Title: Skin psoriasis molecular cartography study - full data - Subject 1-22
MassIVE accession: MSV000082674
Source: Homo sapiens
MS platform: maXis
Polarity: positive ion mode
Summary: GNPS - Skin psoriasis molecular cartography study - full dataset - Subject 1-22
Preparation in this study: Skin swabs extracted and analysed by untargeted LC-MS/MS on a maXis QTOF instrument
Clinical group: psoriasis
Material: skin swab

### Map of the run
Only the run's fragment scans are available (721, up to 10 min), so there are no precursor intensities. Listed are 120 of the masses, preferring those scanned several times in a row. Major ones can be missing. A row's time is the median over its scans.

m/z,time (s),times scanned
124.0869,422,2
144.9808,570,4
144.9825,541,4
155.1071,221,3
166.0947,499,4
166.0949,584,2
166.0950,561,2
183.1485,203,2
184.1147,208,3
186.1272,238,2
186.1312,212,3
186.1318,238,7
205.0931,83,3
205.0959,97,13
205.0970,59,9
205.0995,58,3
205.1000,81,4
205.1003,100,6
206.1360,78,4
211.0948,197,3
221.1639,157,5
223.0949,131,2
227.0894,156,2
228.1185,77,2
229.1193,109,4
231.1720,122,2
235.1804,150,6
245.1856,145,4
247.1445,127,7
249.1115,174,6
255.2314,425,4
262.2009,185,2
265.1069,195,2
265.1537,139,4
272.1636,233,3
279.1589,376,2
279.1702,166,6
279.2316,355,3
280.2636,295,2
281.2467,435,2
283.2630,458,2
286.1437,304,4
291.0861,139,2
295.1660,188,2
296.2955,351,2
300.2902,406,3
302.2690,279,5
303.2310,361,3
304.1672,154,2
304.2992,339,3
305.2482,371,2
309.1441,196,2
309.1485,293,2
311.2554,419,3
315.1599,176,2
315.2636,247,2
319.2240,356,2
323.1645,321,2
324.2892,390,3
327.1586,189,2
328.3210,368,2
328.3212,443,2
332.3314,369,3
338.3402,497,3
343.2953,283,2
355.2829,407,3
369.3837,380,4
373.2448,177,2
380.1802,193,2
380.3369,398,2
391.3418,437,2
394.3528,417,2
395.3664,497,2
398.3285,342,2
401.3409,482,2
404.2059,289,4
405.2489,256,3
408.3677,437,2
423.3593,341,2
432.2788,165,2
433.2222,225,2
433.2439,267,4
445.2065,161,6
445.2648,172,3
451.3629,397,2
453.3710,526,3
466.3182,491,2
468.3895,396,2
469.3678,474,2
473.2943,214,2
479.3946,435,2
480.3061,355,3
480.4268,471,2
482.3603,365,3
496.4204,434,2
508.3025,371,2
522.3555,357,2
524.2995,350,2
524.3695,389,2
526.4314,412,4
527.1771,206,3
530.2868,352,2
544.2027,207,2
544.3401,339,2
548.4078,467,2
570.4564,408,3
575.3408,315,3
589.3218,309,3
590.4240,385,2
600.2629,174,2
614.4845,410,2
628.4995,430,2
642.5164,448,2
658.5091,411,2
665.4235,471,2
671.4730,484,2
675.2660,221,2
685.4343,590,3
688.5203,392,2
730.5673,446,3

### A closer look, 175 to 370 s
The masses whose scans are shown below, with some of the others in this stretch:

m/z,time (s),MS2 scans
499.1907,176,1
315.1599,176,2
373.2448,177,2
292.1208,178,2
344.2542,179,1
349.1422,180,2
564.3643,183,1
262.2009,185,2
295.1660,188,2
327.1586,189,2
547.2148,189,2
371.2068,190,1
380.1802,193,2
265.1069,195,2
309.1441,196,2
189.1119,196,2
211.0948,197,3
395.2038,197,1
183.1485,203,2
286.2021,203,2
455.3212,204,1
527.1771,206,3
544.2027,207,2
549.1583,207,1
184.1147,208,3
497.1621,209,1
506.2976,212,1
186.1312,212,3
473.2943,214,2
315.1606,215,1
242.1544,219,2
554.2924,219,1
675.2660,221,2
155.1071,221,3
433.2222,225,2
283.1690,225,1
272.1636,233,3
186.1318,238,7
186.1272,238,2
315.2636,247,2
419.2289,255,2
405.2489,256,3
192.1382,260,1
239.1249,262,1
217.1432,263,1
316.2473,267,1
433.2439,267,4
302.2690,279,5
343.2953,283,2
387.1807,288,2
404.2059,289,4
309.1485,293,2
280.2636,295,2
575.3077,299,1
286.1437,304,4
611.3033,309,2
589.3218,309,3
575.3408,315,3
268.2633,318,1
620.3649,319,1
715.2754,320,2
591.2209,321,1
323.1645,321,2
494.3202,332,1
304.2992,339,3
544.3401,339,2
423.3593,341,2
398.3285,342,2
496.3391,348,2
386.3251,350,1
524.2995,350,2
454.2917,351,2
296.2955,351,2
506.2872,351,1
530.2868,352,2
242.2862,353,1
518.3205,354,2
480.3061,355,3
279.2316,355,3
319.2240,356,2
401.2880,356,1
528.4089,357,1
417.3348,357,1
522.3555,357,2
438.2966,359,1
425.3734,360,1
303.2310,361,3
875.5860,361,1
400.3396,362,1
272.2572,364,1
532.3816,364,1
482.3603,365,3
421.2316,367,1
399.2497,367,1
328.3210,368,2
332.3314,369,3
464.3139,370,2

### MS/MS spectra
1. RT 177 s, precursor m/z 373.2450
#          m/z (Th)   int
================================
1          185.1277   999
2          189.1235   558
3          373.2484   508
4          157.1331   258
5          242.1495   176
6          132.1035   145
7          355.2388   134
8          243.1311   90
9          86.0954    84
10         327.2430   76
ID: Ranked ion formulas (unconfirmed): C17H33N4O5+ 0.11. Low-mass fragments fit 86.0954 C5H12N+.

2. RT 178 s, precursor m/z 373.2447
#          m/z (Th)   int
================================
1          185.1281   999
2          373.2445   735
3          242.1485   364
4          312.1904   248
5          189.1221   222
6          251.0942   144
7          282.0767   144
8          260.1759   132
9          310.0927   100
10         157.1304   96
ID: Best ion formula, uncertain: C17H33N4O5+. Confidence 0.65.
Assigned peaks: 373.2445: C17H33N4O5+ precursor | 312.1904: C15H26N3O4+ (C2H7NO lost) | 260.1759: C15H22N3O+ | 242.1485: C11H20N3O3+ (C6H13NO2 lost) | 189.1221: C8H17N2O3+ (C9H16N2O2 lost) | 185.1281: C9H17N2O2+ (C8H16N2O3 lost)
Structure candidates for C17H32N4O5 [M+H]+, most likely first: CCC(C)C(NC(=O)C(C)N)C(=O)NC(C)C(=O)NC(C(=O)O)C(C)C (8%) | CC(C)CC(NC(=O)CNC(=O)C(CC(C)C)NC(=O)C(C)N)C(=O)O (in silico) (3%) | not listed (89%)

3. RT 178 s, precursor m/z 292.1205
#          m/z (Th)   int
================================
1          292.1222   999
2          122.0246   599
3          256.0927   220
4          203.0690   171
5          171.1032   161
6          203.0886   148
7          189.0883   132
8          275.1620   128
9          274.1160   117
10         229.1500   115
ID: Best ion formula, uncertain: C12H22NO5S+. This scan alone may not settle the call.

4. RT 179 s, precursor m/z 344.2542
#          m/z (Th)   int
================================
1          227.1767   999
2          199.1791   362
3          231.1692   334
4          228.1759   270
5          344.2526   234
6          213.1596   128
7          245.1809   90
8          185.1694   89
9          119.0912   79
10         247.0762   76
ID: Best ion formula, uncertain: C17H34N3O4+. Confidence 0.57.
Assigned peaks: 344.2526: C17H34N3O4+ precursor | 231.1692: C11H23N2O3+ (C6H11NO lost) | 228.1759: C16H22N+ | 227.1767: C12H23N2O2+ (C5H11NO2 lost) | 213.1596: C11H21N2O2+ (C6H13NO2 lost) | 199.1791: C11H23N2O+ (C6H11NO3 lost)
Structure candidates for C17H33N3O4 [M+H]+, most likely first: Leu-Leu-Val, CC(C)CC(N)C(=O)NC(CC(C)C)C(=O)NC(C(=O)O)C(C)C (14%) | Ile-Ile-Val, CCC(C)C(N)C(=O)NC(C(=O)NC(C(=O)O)C(C)C)C(C)CC (6%) | Ile-Leu-Val, CCC(C)C(N)C(=O)NC(CC(C)C)C(=O)NC(C(=O)O)C(C)C (4%) | Leu-Ile-Val, CCC(C)C(NC(=O)C(N)CC(C)C)C(=O)NC(C(=O)O)C(C)C (4%) | not listed (72%)

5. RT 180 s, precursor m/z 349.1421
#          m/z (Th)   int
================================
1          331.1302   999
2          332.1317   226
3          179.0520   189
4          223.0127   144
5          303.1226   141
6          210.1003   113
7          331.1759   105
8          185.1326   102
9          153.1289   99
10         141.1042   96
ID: Ranked ion formulas (unconfirmed): C14H25N2O6S+ 0.16. Losses from the precursor: H2O to 331.1302.

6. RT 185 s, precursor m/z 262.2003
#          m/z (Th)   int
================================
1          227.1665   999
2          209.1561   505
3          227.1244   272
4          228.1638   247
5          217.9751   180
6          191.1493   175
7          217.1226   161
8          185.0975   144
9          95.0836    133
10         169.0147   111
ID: Ion formula C13H28NO4+; adduct and structure open. This scan alone may not settle the call. Much of the strong signal is not assigned to this ion.

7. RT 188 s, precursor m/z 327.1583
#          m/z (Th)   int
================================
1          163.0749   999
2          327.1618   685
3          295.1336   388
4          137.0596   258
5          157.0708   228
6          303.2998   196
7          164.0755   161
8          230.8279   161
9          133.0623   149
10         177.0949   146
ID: Losses from the precursor: CH4O to 295.1336.

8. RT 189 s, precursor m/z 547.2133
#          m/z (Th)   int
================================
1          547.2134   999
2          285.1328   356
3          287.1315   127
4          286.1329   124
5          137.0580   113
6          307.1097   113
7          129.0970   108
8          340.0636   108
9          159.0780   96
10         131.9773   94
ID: Best ion formula, uncertain: C26H36NaO11+. This ion alone may not settle the call.

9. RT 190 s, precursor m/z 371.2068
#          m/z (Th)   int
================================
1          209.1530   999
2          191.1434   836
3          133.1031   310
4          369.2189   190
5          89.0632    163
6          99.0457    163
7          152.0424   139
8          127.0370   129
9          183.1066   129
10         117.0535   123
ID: Ion formula C19H31O7+; adduct and structure open. Confidence 0.92.
Assigned peaks: 209.1530: C13H21O2+ (C6H10O5 lost) | 191.1434: C13H19O+ (C6H12O6 lost) | 117.0535: C5H9O3+

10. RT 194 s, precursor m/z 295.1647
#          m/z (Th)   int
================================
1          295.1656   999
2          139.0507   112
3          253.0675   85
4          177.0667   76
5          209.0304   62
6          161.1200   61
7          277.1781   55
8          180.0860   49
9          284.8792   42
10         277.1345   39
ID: Best ion formula, uncertain: C15H23N2O4+. This scan alone may not settle the call.

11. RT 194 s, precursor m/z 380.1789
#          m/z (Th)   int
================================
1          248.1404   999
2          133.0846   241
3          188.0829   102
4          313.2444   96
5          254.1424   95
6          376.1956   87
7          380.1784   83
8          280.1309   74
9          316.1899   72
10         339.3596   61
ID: Best ion formula, uncertain: C18H26N3O6+. This scan alone may not settle the call. Confidence 0.65.
Structure candidates for C18H25N3O6 [M+H]+, most likely first: CCCCCC(=O)Cc1cnc2ccn(C3OC(CO)C(O)C3O)c(=O)n12 (28%) | not listed (72%)

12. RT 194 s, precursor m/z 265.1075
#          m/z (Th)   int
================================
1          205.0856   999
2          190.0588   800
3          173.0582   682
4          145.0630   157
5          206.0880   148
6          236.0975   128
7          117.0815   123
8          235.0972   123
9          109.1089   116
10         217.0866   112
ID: Best ion formula, uncertain: C14H17O5+. This scan alone may not settle the call. Confidence 0.86.
Assigned peaks: 235.0972: C13H15O4+ (CH2O lost) | 217.0866: C13H13O3+ (CH4O2 lost) | 205.0856: C12H13O3+ (C2H4O2 lost) | 173.0582: C11H9O2+ (C3H8O3 lost)

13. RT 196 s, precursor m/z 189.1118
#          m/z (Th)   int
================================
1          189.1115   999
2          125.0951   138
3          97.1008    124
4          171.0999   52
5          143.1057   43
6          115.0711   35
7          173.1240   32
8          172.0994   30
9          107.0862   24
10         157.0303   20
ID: Tentatively Azelaic acid, O=C(O)CCCCCCCC(=O)O (C9H16O4, [M+H]+). Confidence 0.66.
Assigned peaks: 189.1115: C9H17O4+ precursor | 143.1057: C8H15O2+ (CH2O2 lost) | 125.0951: C8H13O+ (CH2O2 + H2O lost) | 107.0862: C8H11+ | 97.1008: C7H13+ (C2H4O4 lost)
Structure candidates for C9H16O4 [M+H]+, most likely first: Azelaic acid, O=C(O)CCCCCCCC(=O)O (66%) | not listed (34%)

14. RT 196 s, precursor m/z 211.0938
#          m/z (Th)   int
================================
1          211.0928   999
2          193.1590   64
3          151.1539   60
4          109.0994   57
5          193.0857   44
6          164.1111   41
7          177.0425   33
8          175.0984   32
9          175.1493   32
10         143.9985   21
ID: Appears at about the same time as scan 13, and together they fit one molecule, C9H16O4, as [M+H]+ there and [M+Na]+ here. That would make the ion C9H16NaO4+.

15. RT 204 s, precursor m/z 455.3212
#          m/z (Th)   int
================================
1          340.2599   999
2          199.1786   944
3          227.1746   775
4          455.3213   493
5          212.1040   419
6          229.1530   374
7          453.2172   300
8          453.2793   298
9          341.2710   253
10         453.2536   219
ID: Best ion formula, uncertain: C23H43N4O5+. Confidence 0.58.
Assigned peaks: 455.3213: C23H43N4O5+ precursor | 341.2710: C21H33N4+ | 340.2599: C18H34N3O3+ (C5H9NO2 lost) | 229.1530: C11H21N2O3+ | 227.1746: C12H23N2O2+
Structure candidates for C23H42N4O5 [M+H]+, most likely first: Ile-Ile-Ile-Pro, CCC(C)C(N)C(=O)NC(C(=O)NC(C(=O)N1CCCC1C(=O)O)C(C)CC)C(C)CC (14%) | not listed (86%)

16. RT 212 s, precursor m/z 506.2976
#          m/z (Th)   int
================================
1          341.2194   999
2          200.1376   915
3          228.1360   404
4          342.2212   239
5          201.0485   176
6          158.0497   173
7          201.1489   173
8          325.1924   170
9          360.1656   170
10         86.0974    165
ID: Best ion formula, uncertain: C25H40N5O6+. Confidence 0.56.
Assigned peaks: 360.1656: C17H22N5O4+ (C8H18O2 lost) | 325.1924: C20H25N2O2+ (C5H15N3O4 lost) | 201.1489: C11H21O3+ | 201.0485: C5H7N5O4+• | 200.1376: C9H18N3O2+ | 86.0974: C5H12N+

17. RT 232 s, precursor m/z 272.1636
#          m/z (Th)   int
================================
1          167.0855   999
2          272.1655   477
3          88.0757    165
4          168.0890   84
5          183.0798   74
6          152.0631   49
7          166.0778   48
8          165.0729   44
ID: Diphenhydramine-N-oxide, C17H21NO2, [M+H]+, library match (level 2). SMILES C[N+](C)([O-])CCOC(c1ccccc1)c1ccccc1.
Assigned peaks: 272.1655: C17H22NO2+ precursor | 167.0855: C13H11+ (*C(c1ccccc1)c1ccccc1) | 88.0757: C4H10NO+ (*CC[N+](C)(C)[O-])

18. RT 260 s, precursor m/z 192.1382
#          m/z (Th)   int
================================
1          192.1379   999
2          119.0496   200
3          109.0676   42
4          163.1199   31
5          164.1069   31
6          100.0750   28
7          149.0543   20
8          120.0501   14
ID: C12H17NO, seen as [M+H]+; assigned to DEET, CCN(CC)C(=O)c1cccc(C)c1. Confidence 0.90. Likely class: Benzene and substituted derivatives.
Assigned peaks: 192.1379: C12H18NO+ precursor | 164.1069: C10H14NO+ (C2H4 lost) | 119.0496: C8H7O+ (*C(=O)c1cccc(C)c1) | 100.0750: C5H10NO+ (*C(=O)N(CC)CC)
Structure candidates for C12H17NO [M+H]+, most likely first: DEET, CCN(CC)C(=O)c1cccc(C)c1 (90%) | not listed (10%)

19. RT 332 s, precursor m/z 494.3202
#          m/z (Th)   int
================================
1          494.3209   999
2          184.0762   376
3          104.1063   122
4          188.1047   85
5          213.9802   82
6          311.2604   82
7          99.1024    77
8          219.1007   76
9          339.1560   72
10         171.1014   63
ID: A weak lead: LPC 16:1, C24H48NO7P, [M+H]+. Confidence 0.57.
Assigned peaks: 494.3209: C24H49NO7P+ precursor | 339.1560: C14H28O7P+ (C10H21N lost) | 311.2604: C22H33N+• | 219.1007: C13H15O3+ | 184.0762: C12H10NO+ | 171.1014: C9H15O3+ | 104.1063: C5H14NO+

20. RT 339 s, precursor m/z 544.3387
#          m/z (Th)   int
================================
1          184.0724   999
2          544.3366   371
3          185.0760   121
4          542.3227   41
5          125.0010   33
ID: Level 3: LPC 20:4 | C28H50NO7P | [M+H]+. The chain is known only by its carbons and double bonds.
Assigned peaks: 544.3366: C28H51NO7P+ precursor | 184.0724: C5H15NO4P+

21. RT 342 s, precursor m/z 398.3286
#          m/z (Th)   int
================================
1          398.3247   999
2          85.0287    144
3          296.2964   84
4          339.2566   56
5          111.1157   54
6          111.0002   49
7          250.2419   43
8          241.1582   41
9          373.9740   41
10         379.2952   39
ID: Losses from the precursor: C3H9N to 339.2566. Low-mass fragments fit 111.1157 C8H15+, 85.0287 C4H5O2+.

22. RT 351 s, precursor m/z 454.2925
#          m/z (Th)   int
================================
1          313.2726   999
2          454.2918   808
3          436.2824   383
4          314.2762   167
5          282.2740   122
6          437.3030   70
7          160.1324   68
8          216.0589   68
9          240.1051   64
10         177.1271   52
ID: Lipid: LPE 16:0 (C21H44NO7P, [M+H]+).
Assigned peaks: 454.2918: C21H45NO7P+ precursor | 436.2824: C21H43NO6P+ (H2O lost) | 313.2726: C19H37O3+ (C2H8NO4P lost) | 177.1271: C12H17O+ | 160.1324: C8H18NO2+

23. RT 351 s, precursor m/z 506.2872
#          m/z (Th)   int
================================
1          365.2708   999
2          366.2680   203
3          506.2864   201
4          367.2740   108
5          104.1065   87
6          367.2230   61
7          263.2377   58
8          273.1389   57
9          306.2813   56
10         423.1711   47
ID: Best ion formula, uncertain: C24H45NO8P+. Confidence 0.74. Likely class: Glycerophospholipids.
Assigned peaks: 506.2864: C24H45NO8P+ precursor | 367.2230: C17H36O6P+ (C7H9NO2 lost) | 365.2708: C22H37O4+ (C2H8NO4P lost) | 263.2377: C18H31O+ | 104.1065: C5H14NO+

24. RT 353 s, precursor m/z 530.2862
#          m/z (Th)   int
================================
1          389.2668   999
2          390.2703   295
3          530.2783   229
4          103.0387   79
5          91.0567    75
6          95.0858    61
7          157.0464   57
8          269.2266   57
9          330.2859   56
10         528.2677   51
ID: Ion formula C26H45NO8P+; adduct and structure open. Confidence 0.99. Likely class: Glycerophospholipids.
Assigned peaks: 389.2668: C24H37O4+ (C2H8NO4P lost) | 269.2266: C20H29+ | 103.0387: C4H7O3+ | 95.0858: C7H11+

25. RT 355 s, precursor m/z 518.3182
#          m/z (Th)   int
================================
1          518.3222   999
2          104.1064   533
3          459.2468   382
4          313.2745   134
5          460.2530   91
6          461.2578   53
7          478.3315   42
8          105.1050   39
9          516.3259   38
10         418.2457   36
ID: Likely the lipid LPC 16:0 (C24H50NO7P, [M+Na]+). Confidence 0.74.
Assigned peaks: 518.3222: C24H50NNaO7P+ precursor | 478.3315: C24H49NO6P+ (HNaO lost) | 459.2468: C21H41NaO7P+ (C3H9N lost) | 313.2745: C19H37O3+ | 104.1064: C5H14NO+

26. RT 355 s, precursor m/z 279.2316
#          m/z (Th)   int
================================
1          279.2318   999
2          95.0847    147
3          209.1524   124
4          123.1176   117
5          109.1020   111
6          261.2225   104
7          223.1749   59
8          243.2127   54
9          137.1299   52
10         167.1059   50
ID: Ion formula C18H31O2+; adduct and structure open. Confidence 1.00. Likely class: Fatty Acyls.
Assigned peaks: 279.2318: C18H31O2+ precursor | 261.2225: C18H29O+ (H2O lost) | 209.1524: C13H21O2+ (C5H10 lost) | 167.1059: C10H15O2+ (C8H16 lost) | 123.1176: C9H15+ (C9H16O2 lost) | 109.1020: C8H13+ (C10H18O2 lost) | 95.0847: C7H11+ (C11H20O2 lost)

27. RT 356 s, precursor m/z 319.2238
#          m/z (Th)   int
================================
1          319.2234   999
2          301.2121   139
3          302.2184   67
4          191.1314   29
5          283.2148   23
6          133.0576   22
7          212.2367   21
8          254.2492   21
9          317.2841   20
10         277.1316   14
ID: Best ion formula, uncertain: C18H32NaO3+.

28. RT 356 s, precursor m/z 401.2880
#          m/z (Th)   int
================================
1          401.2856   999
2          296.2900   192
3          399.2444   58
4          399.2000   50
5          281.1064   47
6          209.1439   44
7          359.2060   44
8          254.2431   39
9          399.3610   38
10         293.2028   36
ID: Best ion formula, uncertain: C20H42NaO6+. This ion alone may not settle the call.

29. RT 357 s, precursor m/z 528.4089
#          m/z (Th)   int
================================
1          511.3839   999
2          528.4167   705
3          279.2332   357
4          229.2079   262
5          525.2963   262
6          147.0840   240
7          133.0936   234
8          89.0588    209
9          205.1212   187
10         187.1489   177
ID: Losses from the precursor: NH3 to 511.3839. Low-mass fragments fit 89.0588 C4H9O2+. Possible markers: 89.0588 (polyethylene glycol unit).

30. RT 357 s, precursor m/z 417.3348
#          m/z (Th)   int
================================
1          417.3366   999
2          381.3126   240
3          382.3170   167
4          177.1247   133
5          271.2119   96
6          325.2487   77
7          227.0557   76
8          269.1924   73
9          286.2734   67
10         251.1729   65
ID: Best ion formula, uncertain: C27H45O3+.

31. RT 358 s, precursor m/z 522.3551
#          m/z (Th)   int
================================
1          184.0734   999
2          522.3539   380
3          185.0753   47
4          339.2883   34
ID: Ion formula C26H53NO7P+; adduct and structure open. Confidence 1.00. Likely class: Glycerophospholipids.
Assigned peaks: 522.3539: C26H53NO7P+ precursor | 184.0734: C5H15NO4P+

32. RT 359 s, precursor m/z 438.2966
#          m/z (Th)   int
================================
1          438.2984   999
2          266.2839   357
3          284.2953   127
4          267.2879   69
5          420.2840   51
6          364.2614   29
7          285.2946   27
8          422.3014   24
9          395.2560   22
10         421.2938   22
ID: C21H44NO6P, [M+H]+: LPE O-16:1 or an isomer (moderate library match).
Assigned peaks: 438.2984: C21H45NO6P+ precursor | 420.2840: C21H43NO5P+ (H2O lost) | 364.2614: C18H39NO4P+ (C3H6O2 lost) | 284.2953: C18H38NO+ (C3H7O5P lost) | 266.2839: C18H36N+ (C3H9O6P lost)

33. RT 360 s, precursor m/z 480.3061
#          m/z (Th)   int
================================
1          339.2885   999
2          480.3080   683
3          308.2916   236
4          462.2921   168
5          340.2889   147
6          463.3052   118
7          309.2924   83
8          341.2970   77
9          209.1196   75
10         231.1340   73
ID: LPE 18:1, C23H46NO7P, [M+H]+; lysophosphatidylethanolamine by its class-specific fragments.
Assigned peaks: 480.3080: C23H47NO7P+ precursor | 339.2885: C21H39O3+ (C2H8NO4P lost)

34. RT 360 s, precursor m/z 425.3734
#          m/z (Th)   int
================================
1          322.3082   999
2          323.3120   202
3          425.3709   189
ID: [M+H]+ of C25H48N2O3; a weak lead is CCCCCCCCC=CCCCCCCCC(=O)NCCC[N+](C)(C)CC(=O)[O-] or something close to it. Confidence 0.69. Likely class: Carboxylic acids and derivatives.
Assigned peaks: 425.3709: C25H49N2O3+ precursor | 322.3082: C21H40NO+ (C4H9NO2 lost)

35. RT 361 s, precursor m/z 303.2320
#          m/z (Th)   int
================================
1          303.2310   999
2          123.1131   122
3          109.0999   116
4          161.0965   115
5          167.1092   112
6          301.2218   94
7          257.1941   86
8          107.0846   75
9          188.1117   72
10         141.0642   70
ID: Ion formula C20H31O2+; adduct and structure open.

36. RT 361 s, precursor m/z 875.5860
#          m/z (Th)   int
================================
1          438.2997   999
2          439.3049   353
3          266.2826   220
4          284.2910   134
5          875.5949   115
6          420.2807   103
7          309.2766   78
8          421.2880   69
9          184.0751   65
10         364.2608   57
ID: Appears at about the same time as scan 32, and the two masses fit one molecule, C21H44NO6P, as [M+H]+ there and [2M+H]+ here. That would make the ion C42H89N2O12P2+.
Assigned peaks: 875.5949: C42H89N2O12P2+ precursor | 309.2766: C20H37O2+ | 266.2826: C18H36N+ | 184.0751: C12H10NO+

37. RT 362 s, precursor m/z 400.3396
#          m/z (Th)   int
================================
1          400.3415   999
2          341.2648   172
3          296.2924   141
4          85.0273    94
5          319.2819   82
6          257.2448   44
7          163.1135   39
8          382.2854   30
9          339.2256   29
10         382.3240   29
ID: Best ion formula, uncertain: C23H46NO4+.

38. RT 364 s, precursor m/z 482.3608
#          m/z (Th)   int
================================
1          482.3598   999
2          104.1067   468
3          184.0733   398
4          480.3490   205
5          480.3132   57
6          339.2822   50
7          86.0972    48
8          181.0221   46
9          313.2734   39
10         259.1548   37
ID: Likely the lipid LPC O-16:0 (C24H52NO6P, [M+H]+). This scan alone may not settle the call. Confidence 0.70.
Assigned peaks: 482.3598: C24H53NO6P+ precursor | 313.2734: C19H37O3+ | 184.0733: C5H15NO4P+ | 104.1067: C5H14NO+ | 86.0972: C5H12N+

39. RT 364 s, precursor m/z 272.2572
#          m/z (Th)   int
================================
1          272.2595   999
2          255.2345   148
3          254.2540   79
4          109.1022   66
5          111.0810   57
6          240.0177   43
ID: Best ion formula, uncertain: C16H34NO2+.

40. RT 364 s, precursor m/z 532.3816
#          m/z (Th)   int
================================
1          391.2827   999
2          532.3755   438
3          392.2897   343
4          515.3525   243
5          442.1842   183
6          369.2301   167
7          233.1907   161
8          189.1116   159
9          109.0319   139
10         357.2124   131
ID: Losses from the precursor: NH3 to 515.3525.

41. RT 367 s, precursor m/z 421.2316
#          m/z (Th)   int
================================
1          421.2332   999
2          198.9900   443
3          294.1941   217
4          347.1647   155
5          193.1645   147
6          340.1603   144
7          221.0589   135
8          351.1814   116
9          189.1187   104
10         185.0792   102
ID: Best ion formula, uncertain: C18H39NaO7P+.

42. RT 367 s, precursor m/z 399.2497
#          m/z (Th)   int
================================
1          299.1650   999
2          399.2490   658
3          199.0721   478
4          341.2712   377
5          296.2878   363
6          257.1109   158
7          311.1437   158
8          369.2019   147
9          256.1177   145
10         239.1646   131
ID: Ion formula C18H40O7P+; adduct and structure open. This scan alone may not settle the call. Much of the strong signal is not assigned to this ion.

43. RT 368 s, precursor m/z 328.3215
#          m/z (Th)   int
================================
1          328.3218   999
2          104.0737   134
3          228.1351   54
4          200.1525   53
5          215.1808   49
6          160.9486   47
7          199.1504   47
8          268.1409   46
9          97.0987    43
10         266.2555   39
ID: Best ion formula, uncertain: C20H42NO2+.

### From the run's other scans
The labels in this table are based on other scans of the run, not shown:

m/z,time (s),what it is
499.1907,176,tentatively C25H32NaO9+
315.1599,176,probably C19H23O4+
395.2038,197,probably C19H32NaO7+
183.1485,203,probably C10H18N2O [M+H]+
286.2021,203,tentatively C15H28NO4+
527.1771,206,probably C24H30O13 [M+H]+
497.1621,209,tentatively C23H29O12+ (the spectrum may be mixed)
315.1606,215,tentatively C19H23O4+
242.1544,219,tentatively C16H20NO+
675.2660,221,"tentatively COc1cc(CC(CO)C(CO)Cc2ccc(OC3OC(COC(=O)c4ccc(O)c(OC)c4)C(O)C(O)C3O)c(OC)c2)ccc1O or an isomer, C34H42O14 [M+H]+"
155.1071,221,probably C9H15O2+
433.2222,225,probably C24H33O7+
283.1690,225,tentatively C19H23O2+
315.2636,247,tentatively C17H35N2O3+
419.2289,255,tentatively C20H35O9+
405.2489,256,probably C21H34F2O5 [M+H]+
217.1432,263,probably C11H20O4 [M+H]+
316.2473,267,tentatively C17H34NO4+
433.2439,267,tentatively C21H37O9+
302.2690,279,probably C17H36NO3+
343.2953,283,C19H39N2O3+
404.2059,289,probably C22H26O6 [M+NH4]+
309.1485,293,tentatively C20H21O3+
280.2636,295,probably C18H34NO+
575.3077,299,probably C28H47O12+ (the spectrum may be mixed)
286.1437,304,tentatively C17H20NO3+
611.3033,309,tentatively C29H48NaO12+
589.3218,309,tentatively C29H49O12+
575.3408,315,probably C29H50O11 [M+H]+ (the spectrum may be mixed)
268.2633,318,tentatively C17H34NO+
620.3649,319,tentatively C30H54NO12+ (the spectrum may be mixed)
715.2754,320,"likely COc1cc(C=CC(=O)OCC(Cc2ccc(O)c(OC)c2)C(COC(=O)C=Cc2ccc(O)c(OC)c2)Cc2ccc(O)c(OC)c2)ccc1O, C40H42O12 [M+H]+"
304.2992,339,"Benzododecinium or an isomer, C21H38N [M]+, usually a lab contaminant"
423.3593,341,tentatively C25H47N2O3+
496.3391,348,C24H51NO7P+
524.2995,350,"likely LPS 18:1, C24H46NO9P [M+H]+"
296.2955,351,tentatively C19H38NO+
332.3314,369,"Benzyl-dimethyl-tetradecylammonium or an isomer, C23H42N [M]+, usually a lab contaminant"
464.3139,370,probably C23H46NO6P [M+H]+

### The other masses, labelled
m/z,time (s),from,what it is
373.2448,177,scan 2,tentatively C17H33N4O5+
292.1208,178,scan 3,tentatively C12H22NO5S+
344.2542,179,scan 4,tentatively C17H34N3O4+
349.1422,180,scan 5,unassigned
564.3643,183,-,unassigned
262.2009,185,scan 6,probably C13H28NO4+ (the spectrum may be mixed)
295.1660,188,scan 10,tentatively C15H23N2O4+
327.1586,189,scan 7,unassigned
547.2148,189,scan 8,tentatively C26H36NaO11+
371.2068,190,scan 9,C19H31O7+
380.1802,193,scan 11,tentatively C18H26N3O6+
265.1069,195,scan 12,tentatively C14H17O5+
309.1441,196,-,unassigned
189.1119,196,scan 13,"tentatively Azelaic acid, C9H16O4 [M+H]+"
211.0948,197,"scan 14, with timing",probably [M+Na]+ of the molecule that gives 189.1119 (tentatively Azelaic acid)
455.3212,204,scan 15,tentatively C23H43N4O5+
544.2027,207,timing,probably [M+NH4]+ of the molecule that gives 527.1771 (C24H30O13)
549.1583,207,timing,probably [M+Na]+ of the molecule that gives 527.1771 (C24H30O13)
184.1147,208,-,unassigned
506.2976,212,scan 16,tentatively C25H40N5O6+
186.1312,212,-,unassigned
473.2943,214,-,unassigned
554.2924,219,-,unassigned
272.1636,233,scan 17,"putatively Diphenhydramine-N-oxide, C17H21NO2 [M+H]+"
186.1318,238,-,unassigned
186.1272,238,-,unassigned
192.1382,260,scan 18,"DEET, C12H17NO [M+H]+"
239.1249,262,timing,probably [M+Na]+ of the molecule that gives 217.1432 (C11H20O4)
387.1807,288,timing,probably [M+H]+ of the molecule that gives 404.2059 (C22H26O6)
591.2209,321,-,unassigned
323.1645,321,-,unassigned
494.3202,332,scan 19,"tentatively LPC 16:1, C24H48NO7P [M+H]+"
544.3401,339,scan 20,"LPC 20:4, C28H50NO7P [M+H]+"
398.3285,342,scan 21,unassigned
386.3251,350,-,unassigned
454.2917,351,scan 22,"LPE 16:0, C21H44NO7P [M+H]+"
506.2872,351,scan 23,tentatively C24H45NO8P+
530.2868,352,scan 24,C26H45NO8P+
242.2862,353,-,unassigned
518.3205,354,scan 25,"likely LPC 16:0, C24H50NO7P [M+Na]+"
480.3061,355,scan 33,"LPE 18:1, C23H46NO7P [M+H]+"
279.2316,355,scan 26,C18H31O2+
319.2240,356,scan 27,tentatively C18H32NaO3+
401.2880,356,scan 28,tentatively C20H42NaO6+
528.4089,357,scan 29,unassigned
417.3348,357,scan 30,tentatively C27H45O3+
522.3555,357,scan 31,C26H53NO7P+
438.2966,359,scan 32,"tentatively LPE O-16:1 or an isomer, C21H44NO6P [M+H]+"
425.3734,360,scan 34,"tentatively CCCCCCCCC=CCCCCCCCC(=O)NCCC[N+](C)(C)CC(=O)[O-] or an isomer, C25H48N2O3 [M+H]+, usually a lab contaminant"
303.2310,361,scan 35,probably C20H31O2+
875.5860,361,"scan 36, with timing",probably [2M+H]+ of the molecule that gives 438.2966 (tentatively LPE O-16:1 or an isomer)
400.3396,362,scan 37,tentatively C23H46NO4+
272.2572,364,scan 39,tentatively C16H34NO2+
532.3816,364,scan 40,unassigned
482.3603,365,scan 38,"likely LPC O-16:0, C24H52NO6P [M+H]+"
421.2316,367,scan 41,tentatively C18H39NaO7P+
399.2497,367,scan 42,probably C18H40O7P+ (the spectrum may be mixed)
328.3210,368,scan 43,tentatively C20H42NO2+

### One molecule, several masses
- At 196 s, 2 masses probably come from one molecule, tentatively Azelaic acid (C9H16O4): 189.1119 [M+H]+ and 211.0948 [M+Na]+.
- At 206 s, 3 masses probably come from one molecule, C24H30O13: 527.1771 [M+H]+, 549.1583 [M+Na]+ and 544.2027 [M+NH4]+.
- At 263 s, 2 masses probably come from one molecule, C11H20O4: 217.1432 [M+H]+ and 239.1249 [M+Na]+.
- At 289 s, 2 masses probably come from one molecule, C22H26O6: 404.2059 [M+NH4]+ and 387.1807 [M+H]+.
- At 359 s, 2 masses probably come from one molecule, tentatively LPE O-16:1 or an isomer (C21H44NO6P): 438.2966 [M+H]+ and 875.5860 [2M+H]+.